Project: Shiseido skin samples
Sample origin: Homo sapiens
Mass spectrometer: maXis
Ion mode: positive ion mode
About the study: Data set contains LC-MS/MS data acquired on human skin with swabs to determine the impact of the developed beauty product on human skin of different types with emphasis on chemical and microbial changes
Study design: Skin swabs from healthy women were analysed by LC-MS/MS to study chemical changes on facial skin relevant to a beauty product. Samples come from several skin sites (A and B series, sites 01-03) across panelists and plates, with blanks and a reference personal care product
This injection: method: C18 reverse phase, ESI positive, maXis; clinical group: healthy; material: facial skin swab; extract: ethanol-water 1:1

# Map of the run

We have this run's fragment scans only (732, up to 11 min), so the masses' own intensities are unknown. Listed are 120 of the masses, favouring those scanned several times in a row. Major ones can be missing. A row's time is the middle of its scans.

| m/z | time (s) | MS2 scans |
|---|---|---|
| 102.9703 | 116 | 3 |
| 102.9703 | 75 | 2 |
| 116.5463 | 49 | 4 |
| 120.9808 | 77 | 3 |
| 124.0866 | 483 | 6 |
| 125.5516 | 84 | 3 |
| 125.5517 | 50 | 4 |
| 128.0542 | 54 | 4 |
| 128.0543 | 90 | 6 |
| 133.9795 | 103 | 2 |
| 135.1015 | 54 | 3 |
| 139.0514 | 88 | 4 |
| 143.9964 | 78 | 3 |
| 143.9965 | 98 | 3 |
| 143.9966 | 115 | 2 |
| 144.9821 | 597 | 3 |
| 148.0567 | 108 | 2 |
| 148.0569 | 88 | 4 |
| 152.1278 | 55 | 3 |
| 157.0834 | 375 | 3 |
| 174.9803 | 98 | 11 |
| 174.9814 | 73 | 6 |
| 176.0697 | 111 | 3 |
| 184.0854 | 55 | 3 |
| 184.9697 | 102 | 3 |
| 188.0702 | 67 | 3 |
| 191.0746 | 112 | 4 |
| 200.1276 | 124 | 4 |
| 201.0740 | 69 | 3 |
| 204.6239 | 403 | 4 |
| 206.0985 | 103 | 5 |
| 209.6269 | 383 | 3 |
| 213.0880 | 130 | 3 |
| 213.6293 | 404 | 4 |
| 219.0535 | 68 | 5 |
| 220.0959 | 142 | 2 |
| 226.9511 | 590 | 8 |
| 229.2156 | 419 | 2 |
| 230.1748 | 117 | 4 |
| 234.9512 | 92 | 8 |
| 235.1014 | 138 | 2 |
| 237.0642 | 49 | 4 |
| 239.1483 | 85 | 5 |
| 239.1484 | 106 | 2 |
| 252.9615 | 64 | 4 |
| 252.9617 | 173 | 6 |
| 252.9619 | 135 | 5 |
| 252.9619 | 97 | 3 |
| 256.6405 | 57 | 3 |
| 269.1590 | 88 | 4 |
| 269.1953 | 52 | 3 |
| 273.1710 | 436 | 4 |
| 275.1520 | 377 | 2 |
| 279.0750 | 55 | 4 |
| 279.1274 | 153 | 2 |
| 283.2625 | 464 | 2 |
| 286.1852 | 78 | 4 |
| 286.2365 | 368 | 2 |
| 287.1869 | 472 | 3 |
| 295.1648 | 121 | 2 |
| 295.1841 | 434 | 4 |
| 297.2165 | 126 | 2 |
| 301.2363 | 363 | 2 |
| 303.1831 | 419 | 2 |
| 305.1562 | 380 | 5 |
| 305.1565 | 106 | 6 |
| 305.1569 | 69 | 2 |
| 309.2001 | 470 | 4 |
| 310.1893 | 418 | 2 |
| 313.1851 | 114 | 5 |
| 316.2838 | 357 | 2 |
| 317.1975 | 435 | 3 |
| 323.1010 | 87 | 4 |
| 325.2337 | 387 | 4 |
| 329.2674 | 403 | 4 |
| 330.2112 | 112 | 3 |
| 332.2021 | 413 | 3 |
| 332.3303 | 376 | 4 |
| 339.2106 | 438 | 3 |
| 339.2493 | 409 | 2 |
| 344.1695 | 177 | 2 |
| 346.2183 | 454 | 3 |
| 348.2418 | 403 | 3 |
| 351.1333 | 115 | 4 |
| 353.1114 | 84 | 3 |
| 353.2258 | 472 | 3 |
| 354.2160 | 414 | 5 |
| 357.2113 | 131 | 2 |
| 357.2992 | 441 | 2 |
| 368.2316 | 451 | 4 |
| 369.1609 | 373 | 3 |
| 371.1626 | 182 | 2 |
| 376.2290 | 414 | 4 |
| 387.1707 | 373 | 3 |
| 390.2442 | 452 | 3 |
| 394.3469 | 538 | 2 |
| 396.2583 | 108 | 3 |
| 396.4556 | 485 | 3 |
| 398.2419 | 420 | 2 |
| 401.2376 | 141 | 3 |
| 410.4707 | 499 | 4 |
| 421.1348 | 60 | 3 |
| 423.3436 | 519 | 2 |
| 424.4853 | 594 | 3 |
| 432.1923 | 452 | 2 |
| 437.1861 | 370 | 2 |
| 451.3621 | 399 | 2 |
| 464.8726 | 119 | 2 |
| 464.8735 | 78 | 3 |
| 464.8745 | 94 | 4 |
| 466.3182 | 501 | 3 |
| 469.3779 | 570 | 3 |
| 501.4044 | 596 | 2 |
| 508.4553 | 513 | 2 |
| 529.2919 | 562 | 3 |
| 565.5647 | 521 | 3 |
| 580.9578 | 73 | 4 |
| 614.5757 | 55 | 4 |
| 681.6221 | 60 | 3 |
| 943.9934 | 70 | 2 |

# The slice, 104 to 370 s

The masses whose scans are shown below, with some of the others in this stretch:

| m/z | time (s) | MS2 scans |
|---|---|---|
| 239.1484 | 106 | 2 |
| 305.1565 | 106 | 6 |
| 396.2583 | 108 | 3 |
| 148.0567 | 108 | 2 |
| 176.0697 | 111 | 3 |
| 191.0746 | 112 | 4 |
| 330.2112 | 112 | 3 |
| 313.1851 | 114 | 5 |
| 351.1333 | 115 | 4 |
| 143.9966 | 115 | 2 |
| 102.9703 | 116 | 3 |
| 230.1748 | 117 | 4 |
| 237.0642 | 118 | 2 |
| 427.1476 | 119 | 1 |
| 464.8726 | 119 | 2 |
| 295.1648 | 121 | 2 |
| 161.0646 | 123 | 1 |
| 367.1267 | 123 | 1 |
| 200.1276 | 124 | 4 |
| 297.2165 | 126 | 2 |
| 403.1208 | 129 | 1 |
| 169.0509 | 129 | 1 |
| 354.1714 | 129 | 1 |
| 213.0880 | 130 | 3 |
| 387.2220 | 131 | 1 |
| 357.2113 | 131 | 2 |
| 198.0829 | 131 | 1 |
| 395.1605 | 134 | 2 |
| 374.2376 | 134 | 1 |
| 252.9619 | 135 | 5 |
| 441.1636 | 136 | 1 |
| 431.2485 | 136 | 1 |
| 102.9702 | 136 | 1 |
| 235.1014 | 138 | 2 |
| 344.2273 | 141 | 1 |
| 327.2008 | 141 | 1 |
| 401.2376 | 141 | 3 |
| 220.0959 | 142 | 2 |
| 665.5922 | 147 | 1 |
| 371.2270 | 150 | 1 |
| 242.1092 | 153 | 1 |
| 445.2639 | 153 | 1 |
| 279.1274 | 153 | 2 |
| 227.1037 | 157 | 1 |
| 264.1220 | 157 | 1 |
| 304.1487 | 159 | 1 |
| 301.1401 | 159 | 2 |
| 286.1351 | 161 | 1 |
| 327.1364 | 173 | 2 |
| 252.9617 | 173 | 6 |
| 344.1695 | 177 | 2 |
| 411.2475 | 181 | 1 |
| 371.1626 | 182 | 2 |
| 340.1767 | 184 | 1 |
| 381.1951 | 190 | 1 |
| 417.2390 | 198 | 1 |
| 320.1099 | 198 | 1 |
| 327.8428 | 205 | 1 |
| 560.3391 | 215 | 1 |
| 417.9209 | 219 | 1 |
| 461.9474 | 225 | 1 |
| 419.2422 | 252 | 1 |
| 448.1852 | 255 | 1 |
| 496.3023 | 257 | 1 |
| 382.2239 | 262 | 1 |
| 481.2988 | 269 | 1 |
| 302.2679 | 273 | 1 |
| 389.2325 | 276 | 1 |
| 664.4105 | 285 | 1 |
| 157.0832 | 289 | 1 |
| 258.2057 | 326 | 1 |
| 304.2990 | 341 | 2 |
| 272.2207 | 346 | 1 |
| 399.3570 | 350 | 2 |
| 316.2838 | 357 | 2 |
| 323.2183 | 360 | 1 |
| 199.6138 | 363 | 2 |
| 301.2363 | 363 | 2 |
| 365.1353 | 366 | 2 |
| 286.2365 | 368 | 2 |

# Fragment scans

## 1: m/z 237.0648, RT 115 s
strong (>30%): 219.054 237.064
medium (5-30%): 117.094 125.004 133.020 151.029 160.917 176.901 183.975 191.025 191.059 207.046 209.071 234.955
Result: Ion formula probably C14H9N2O2+. This scan alone may not settle the call.
Peak assignments: 237.064 C14H9N2O2+ (precursor); 209.071 C13H9N2O+ (loss of CO); 191.059 C13H7N2+ (loss of CH2O2)

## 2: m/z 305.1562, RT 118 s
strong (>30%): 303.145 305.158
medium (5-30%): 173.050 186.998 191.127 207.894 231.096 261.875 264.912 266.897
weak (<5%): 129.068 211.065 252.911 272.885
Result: The ion is C12H26NaO7+. This ion alone may not settle the call.

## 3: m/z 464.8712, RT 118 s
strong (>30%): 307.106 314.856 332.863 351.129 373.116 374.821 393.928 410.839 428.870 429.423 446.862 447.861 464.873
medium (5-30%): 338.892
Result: Mass differences fit H2O to 446.862, 3 H2O to 410.839. Formula: undetermined. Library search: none.

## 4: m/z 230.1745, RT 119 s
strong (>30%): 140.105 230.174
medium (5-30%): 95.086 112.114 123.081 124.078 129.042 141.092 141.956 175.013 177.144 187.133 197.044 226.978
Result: Ion formula probably C12H24NO3+.

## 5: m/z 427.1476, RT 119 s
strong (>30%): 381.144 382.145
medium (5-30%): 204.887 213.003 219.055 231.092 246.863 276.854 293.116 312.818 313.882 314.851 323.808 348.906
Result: Ion formula probably C23H21F2N2O4+. This scan alone may not settle the call.
Peak assignments: 382.145 C22H21FNO4+ (loss of CFN); 381.144 C22H19F2N2O2+ (loss of CH2O2)

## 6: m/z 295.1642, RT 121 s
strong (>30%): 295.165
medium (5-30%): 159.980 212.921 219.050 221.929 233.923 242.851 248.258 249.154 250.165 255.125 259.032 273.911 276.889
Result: Ion formula probably C15H23N2O4+. This scan alone may not settle the call.

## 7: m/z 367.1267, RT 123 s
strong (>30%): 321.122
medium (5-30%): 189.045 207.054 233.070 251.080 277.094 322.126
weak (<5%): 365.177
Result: Mass differences fit CH2O2 to 321.122. Tentative formulas, best first: C18H18F3N2O3+ 0.22; C15H19N4O7+ 0.15; C18H20N2NaO5+ 0.08. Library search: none.

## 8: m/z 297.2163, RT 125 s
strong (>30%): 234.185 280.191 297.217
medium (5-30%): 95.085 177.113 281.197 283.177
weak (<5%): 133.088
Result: Ion formula probably C16H29N2O3+. Likely class: Carboxylic acids and derivatives.
Peak assignments: 297.217 C16H29N2O3+ (precursor); 280.191 C16H26NO3+ (loss of NH3); 234.185 C15H24NO+ (loss of CH5NO2); 95.085 C7H11+

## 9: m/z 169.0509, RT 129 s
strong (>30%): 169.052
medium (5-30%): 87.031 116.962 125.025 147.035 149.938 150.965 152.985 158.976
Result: Ion formula probably C8H9O4+. This scan alone may not settle the call.

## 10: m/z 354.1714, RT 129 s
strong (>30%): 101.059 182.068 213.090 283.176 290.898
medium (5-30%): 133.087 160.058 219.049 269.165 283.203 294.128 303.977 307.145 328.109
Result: Ion formula probably C21H24NO4+. Some main peaks are unassigned, so the spectrum may be mixed.

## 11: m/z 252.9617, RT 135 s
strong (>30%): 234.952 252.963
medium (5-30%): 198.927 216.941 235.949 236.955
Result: Likely inorganic or metal-containing ion.

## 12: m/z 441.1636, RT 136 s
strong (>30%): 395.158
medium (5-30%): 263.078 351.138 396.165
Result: Mass differences fit CH2O2 to 395.158. Tentative formulas, best first: C23H25N2O7+ 0.51. Top candidate: [M+H]+ of C23H24N2O7. Under C23H25N2O7+: assigned product ions: 395.158 C22H23N2O5+, 351.138 C20H19N2O4+. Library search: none.

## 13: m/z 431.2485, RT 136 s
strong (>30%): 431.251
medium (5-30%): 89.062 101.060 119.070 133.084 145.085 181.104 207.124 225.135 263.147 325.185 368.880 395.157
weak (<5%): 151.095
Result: Fragments with one fitting formula: 119.070 C5H11O3+. Formula: undetermined. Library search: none.

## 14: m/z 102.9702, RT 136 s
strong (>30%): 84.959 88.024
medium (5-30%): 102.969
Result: Likely inorganic or metal-containing ion. This scan alone may not settle the call.

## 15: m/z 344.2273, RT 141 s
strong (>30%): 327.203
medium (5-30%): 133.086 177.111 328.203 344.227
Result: heptaethylene glycol, OCCOCCOCCOCCOCCOCCOCCO; C14H30O8, [M+NH4]+. No standard was run.
Chance of each structure for C14H30O8 [M+NH4]+: 95% heptaethylene glycol, OCCOCCOCCOCCOCCOCCOCCO; 5% none of these
Peak assignments: 344.227 C14H34NO8+ (precursor); 327.203 C14H31O8+ (loss of NH3); 177.111 C8H17O4+ (*CCOCCOCCOCCO); 133.086 C6H13O3+ (*CCOCCOCCO)

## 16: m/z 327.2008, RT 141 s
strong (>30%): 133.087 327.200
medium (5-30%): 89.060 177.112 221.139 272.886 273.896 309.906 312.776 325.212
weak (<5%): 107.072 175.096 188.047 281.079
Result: Comes out with scan 15, and the two masses fit one molecule, C14H30O8, as [M+NH4]+ there and [M+H]+ here. Tentatively heptaethylene glycol, OCCOCCOCCOCCOCCOCCOCCO (C14H30O8, [M+H]+).
Chance of each structure for C14H30O8 [M+H]+: 61% heptaethylene glycol, OCCOCCOCCOCCOCCOCCOCCO; 39% none of these
Peak assignments: 327.200 C14H31O8+ (precursor); 221.139 C10H21O5+; 177.112 C8H17O4+; 175.096 C8H15O4+; 133.087 C6H13O3+; 107.072 C4H11O3+; 89.060 C4H9O2+

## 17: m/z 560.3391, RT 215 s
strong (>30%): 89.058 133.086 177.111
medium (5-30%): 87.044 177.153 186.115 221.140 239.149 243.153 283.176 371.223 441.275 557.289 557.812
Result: Fragments with one fitting formula: 89.058 C4H9O2+, 87.044 C4H7O2+. Often a marker: 89.058 (polyethylene glycol unit); isomers are possible. Formula: undetermined. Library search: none.

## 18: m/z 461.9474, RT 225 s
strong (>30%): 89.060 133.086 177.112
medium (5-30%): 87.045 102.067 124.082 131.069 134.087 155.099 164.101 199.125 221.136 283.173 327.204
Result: Fragments with one fitting formula: 89.060 C4H9O2+, 87.045 C4H7O2+. Often a marker: 89.060 (polyethylene glycol unit); isomers are possible. Formula: undetermined. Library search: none.

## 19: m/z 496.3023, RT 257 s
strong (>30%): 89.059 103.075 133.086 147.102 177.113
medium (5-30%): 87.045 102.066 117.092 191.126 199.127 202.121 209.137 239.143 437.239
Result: Fragments with one fitting formula: 89.059 C4H9O2+, 87.045 C4H7O2+. Often a marker: 89.059 (polyethylene glycol unit); isomers are possible. Tentative formulas, best first: C25H42N3O7+ 0.10. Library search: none.

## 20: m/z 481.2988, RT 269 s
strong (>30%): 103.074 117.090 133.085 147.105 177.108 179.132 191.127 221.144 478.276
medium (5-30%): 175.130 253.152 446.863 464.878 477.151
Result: Formula: undetermined. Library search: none.

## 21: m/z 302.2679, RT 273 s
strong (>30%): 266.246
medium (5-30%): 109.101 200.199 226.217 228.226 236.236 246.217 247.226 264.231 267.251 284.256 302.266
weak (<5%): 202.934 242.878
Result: A weak lead: SPB 17:1;O3, C17H35NO3, [M+H]+.
Peak assignments: 302.266 C17H36NO3+ (precursor); 284.256 C17H34NO2+ (loss of H2O); 266.246 C17H32NO+ (loss of 2 H2O); 247.226 C14H31O3+ (loss of C3H5N); 236.236 C16H30N+; 226.217 C14H28NO+ (loss of C3H8O2); 200.199 C12H26NO+; 109.101 C8H13+

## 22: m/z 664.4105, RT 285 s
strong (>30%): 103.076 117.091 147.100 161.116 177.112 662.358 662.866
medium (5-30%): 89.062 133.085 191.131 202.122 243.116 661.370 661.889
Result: Fragments with one fitting formula: 89.062 C4H9O2+. Often a marker: 89.062 (polyethylene glycol unit); isomers are possible. Formula: undetermined. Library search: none.

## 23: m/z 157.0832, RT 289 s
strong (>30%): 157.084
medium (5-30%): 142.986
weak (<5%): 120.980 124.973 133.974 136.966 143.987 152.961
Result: Likely inorganic or metal-containing ion. This scan alone may not settle the call.

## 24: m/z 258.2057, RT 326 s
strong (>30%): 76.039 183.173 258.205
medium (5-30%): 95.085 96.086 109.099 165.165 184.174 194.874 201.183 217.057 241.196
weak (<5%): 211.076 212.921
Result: Likely N-Lauroylglycine, CCCCCCCCCCCC(=O)NCC(=O)O or a close isomer (C14H27NO3, [M+H]+). Likely class: Carboxylic acids and derivatives.
Peak assignments: 258.205 C14H28NO3+ (precursor); 201.183 C12H25O2+ (loss of C2H3NO); 183.173 C12H23O+ (loss of C2H5NO2); 165.165 C12H21+ (loss of C2H7NO3); 95.085 C7H11+; 76.039 C2H6NO2+

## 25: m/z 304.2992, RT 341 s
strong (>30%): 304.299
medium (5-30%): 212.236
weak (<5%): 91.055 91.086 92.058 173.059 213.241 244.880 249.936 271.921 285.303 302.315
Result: The ion is C21H38N+. Likely class: Benzene and substituted derivatives. This scan alone may not settle the call.
Peak assignments: 304.299 C21H38N+ (precursor); 212.236 C14H30N+ (loss of C7H8); 91.055 C7H7+

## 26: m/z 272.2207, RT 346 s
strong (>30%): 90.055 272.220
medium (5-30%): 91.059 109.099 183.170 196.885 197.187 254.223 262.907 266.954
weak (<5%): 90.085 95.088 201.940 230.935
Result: Ion C15H30NO3+, likely [M+H]+ of C15H29NO3; structure open. This scan alone may not settle the call.
Chance of each structure for C15H29NO3 [M+H]+: 10% 2-(dodecanoylamino)propanoic acid, CCCCCCCCCCCC(=O)NC(C)C(=O)O; 7% N-Dodecanoyl-N-methylglycine, CCCCCCCCCCCC(=O)N(C)CC(=O)O; 83% none of these
Peak assignments: 272.220 C15H30NO3+ (precursor); 90.055 C3H8NO2+

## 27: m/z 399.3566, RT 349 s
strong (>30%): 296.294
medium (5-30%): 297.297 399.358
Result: Likely pendecamaine, CCCCCCCCCCCCCCCC(=O)NCCC[N+](C)(C)CC(=O)[O-] or a close isomer (C23H46N2O3, [M+H]+).
Peak assignments: 399.358 C23H47N2O3+ (precursor); 296.294 C19H38NO+

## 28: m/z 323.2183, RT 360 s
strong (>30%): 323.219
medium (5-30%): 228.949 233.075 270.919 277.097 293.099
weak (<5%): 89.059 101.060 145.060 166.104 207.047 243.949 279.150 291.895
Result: Ion formula probably C17H32NaO4+. This ion alone may not settle the call.

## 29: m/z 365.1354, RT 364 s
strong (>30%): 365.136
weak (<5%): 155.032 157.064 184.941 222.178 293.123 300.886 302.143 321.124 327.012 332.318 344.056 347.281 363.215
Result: The ion is C20H22NaO5+. This ion alone may not settle the call.

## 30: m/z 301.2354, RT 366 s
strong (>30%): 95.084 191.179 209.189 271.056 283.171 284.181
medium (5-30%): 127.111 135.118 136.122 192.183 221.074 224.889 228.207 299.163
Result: Ion formula probably C17H33O4+. This scan alone may not settle the call.

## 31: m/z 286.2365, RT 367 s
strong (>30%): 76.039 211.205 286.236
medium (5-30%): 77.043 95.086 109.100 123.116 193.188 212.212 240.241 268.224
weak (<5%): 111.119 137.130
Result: Tentatively Gly-C14:0, CCCCCCCCCCCCCC(=O)NCC(=O)O or a related isomer (C16H31NO3, [M+H]+).
Chance of each structure for C16H31NO3 [M+H]+: 23% Gly-C14:0, CCCCCCCCCCCCCC(=O)NCC(=O)O; 77% none of these
Peak assignments: 286.236 C16H32NO3+ (precursor); 211.205 C14H27O+ (loss of C2H5NO2); 123.116 C9H15+; 109.100 C8H13+; 95.086 C7H11+; 76.039 C2H6NO2+

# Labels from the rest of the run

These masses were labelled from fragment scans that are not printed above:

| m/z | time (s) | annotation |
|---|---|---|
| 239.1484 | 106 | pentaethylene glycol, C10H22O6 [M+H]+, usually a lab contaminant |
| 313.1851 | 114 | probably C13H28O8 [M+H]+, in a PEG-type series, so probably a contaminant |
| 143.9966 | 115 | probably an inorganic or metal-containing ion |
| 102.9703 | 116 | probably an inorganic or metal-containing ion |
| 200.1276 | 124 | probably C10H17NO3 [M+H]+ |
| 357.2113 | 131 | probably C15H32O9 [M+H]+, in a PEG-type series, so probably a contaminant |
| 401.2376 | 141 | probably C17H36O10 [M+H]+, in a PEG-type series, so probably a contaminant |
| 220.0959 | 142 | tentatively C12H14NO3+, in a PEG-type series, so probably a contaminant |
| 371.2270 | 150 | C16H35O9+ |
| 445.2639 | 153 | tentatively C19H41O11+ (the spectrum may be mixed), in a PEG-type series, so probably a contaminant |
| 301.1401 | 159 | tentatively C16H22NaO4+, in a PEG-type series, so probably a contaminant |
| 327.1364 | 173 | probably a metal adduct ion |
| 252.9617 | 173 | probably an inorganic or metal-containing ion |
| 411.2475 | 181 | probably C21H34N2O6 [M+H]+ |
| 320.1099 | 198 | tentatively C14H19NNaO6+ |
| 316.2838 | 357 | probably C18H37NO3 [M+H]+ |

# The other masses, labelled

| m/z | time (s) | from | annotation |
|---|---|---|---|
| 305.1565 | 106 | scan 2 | probably C12H26NaO7+ |
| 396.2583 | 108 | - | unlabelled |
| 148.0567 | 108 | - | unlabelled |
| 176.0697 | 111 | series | probably an ethoxylated polymer, one of a series with steps of C2H4O |
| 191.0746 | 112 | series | probably an ethoxylated polymer, one of a series with steps of C2H4O |
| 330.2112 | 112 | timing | probably [M+NH4]+ of the molecule that gives 313.1851 (C13H28O8), in a PEG-type series, so probably a contaminant |
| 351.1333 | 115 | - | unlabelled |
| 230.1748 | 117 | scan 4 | tentatively C12H24NO3+ |
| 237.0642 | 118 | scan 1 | tentatively C14H9N2O2+ |
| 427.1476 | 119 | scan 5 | tentatively C23H21F2N2O4+ |
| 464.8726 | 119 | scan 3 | unlabelled |
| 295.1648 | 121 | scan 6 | tentatively C15H23N2O4+ |
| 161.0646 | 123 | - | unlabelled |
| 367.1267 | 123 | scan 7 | unlabelled |
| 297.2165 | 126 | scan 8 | tentatively C16H29N2O3+ |
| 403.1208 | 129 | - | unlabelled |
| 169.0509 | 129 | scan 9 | tentatively C8H9O4+ |
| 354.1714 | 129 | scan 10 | tentatively C21H24NO4+ (the spectrum may be mixed) |
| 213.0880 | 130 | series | probably an ethoxylated polymer, one of a series with steps of C2H4O |
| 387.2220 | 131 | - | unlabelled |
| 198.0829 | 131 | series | probably an ethoxylated polymer, one of a series with steps of C2H4O |
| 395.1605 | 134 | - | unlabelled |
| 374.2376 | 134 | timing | probably [M+NH4]+ of the molecule that gives 357.2113 (C15H32O9), in a PEG-type series, so probably a contaminant |
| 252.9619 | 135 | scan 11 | probably an inorganic or metal-containing ion |
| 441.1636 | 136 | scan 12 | unlabelled |
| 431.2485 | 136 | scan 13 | unlabelled |
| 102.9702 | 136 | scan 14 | probably an inorganic or metal-containing ion |
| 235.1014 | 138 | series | probably an ethoxylated polymer, one of a series with steps of C2H4O |
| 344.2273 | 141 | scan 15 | heptaethylene glycol, C14H30O8 [M+NH4]+, usually a lab contaminant |
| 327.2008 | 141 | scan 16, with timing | probably [M+H]+ of the molecule that gives 344.2273 (heptaethylene glycol), usually a lab contaminant |
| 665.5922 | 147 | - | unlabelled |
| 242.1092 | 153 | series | probably an ethoxylated polymer, one of a series with steps of C2H4O |
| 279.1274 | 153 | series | probably an ethoxylated polymer, one of a series with steps of C2H4O |
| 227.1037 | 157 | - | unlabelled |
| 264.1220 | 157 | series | probably an ethoxylated polymer, one of a series with steps of C2H4O |
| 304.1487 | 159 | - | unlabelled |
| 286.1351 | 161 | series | probably an ethoxylated polymer, one of a series with steps of C2H4O |
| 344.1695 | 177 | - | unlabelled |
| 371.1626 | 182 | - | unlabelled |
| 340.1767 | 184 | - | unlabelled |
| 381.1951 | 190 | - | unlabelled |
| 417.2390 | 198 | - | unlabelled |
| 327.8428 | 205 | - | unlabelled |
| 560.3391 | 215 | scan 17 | unlabelled |
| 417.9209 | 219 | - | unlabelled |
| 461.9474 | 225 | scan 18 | unlabelled |
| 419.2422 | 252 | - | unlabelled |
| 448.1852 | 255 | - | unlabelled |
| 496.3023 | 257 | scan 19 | unlabelled |
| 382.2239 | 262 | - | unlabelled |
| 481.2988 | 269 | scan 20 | unlabelled |
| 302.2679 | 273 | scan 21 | tentatively SPB 17:1;O3, C17H35NO3 [M+H]+ |
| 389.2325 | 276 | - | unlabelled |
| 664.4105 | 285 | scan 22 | unlabelled |
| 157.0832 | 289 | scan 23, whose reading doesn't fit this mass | unlabelled |
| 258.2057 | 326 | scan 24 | likely N-Lauroylglycine or an isomer, C14H27NO3 [M+H]+ |
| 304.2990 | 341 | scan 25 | probably C21H38N+ |
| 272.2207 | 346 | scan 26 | probably C15H29NO3 [M+H]+ |
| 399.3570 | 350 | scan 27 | likely pendecamaine or an isomer, C23H46N2O3 [M+H]+, usually a lab contaminant |
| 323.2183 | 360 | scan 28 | tentatively C17H32NaO4+ |
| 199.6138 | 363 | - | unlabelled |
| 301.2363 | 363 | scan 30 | tentatively C17H33O4+ |
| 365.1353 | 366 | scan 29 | probably C20H22NaO5+ |
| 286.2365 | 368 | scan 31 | tentatively Gly-C14:0 or an isomer, C16H31NO3 [M+H]+ |

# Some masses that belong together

- At 114 s, 2 masses probably come from one molecule, C13H28O8, in a PEG-type series, so probably a contaminant: 313.1851 [M+H]+ and 330.2112 [M+NH4]+.
- At 131 s, 2 masses probably come from one molecule, C15H32O9, in a PEG-type series, so probably a contaminant: 357.2113 [M+H]+ and 374.2376 [M+NH4]+.
- At 141 s, 2 masses probably come from one molecule, heptaethylene glycol (C14H30O8), usually a lab contaminant: 344.2273 [M+NH4]+ and 327.2008 [M+H]+.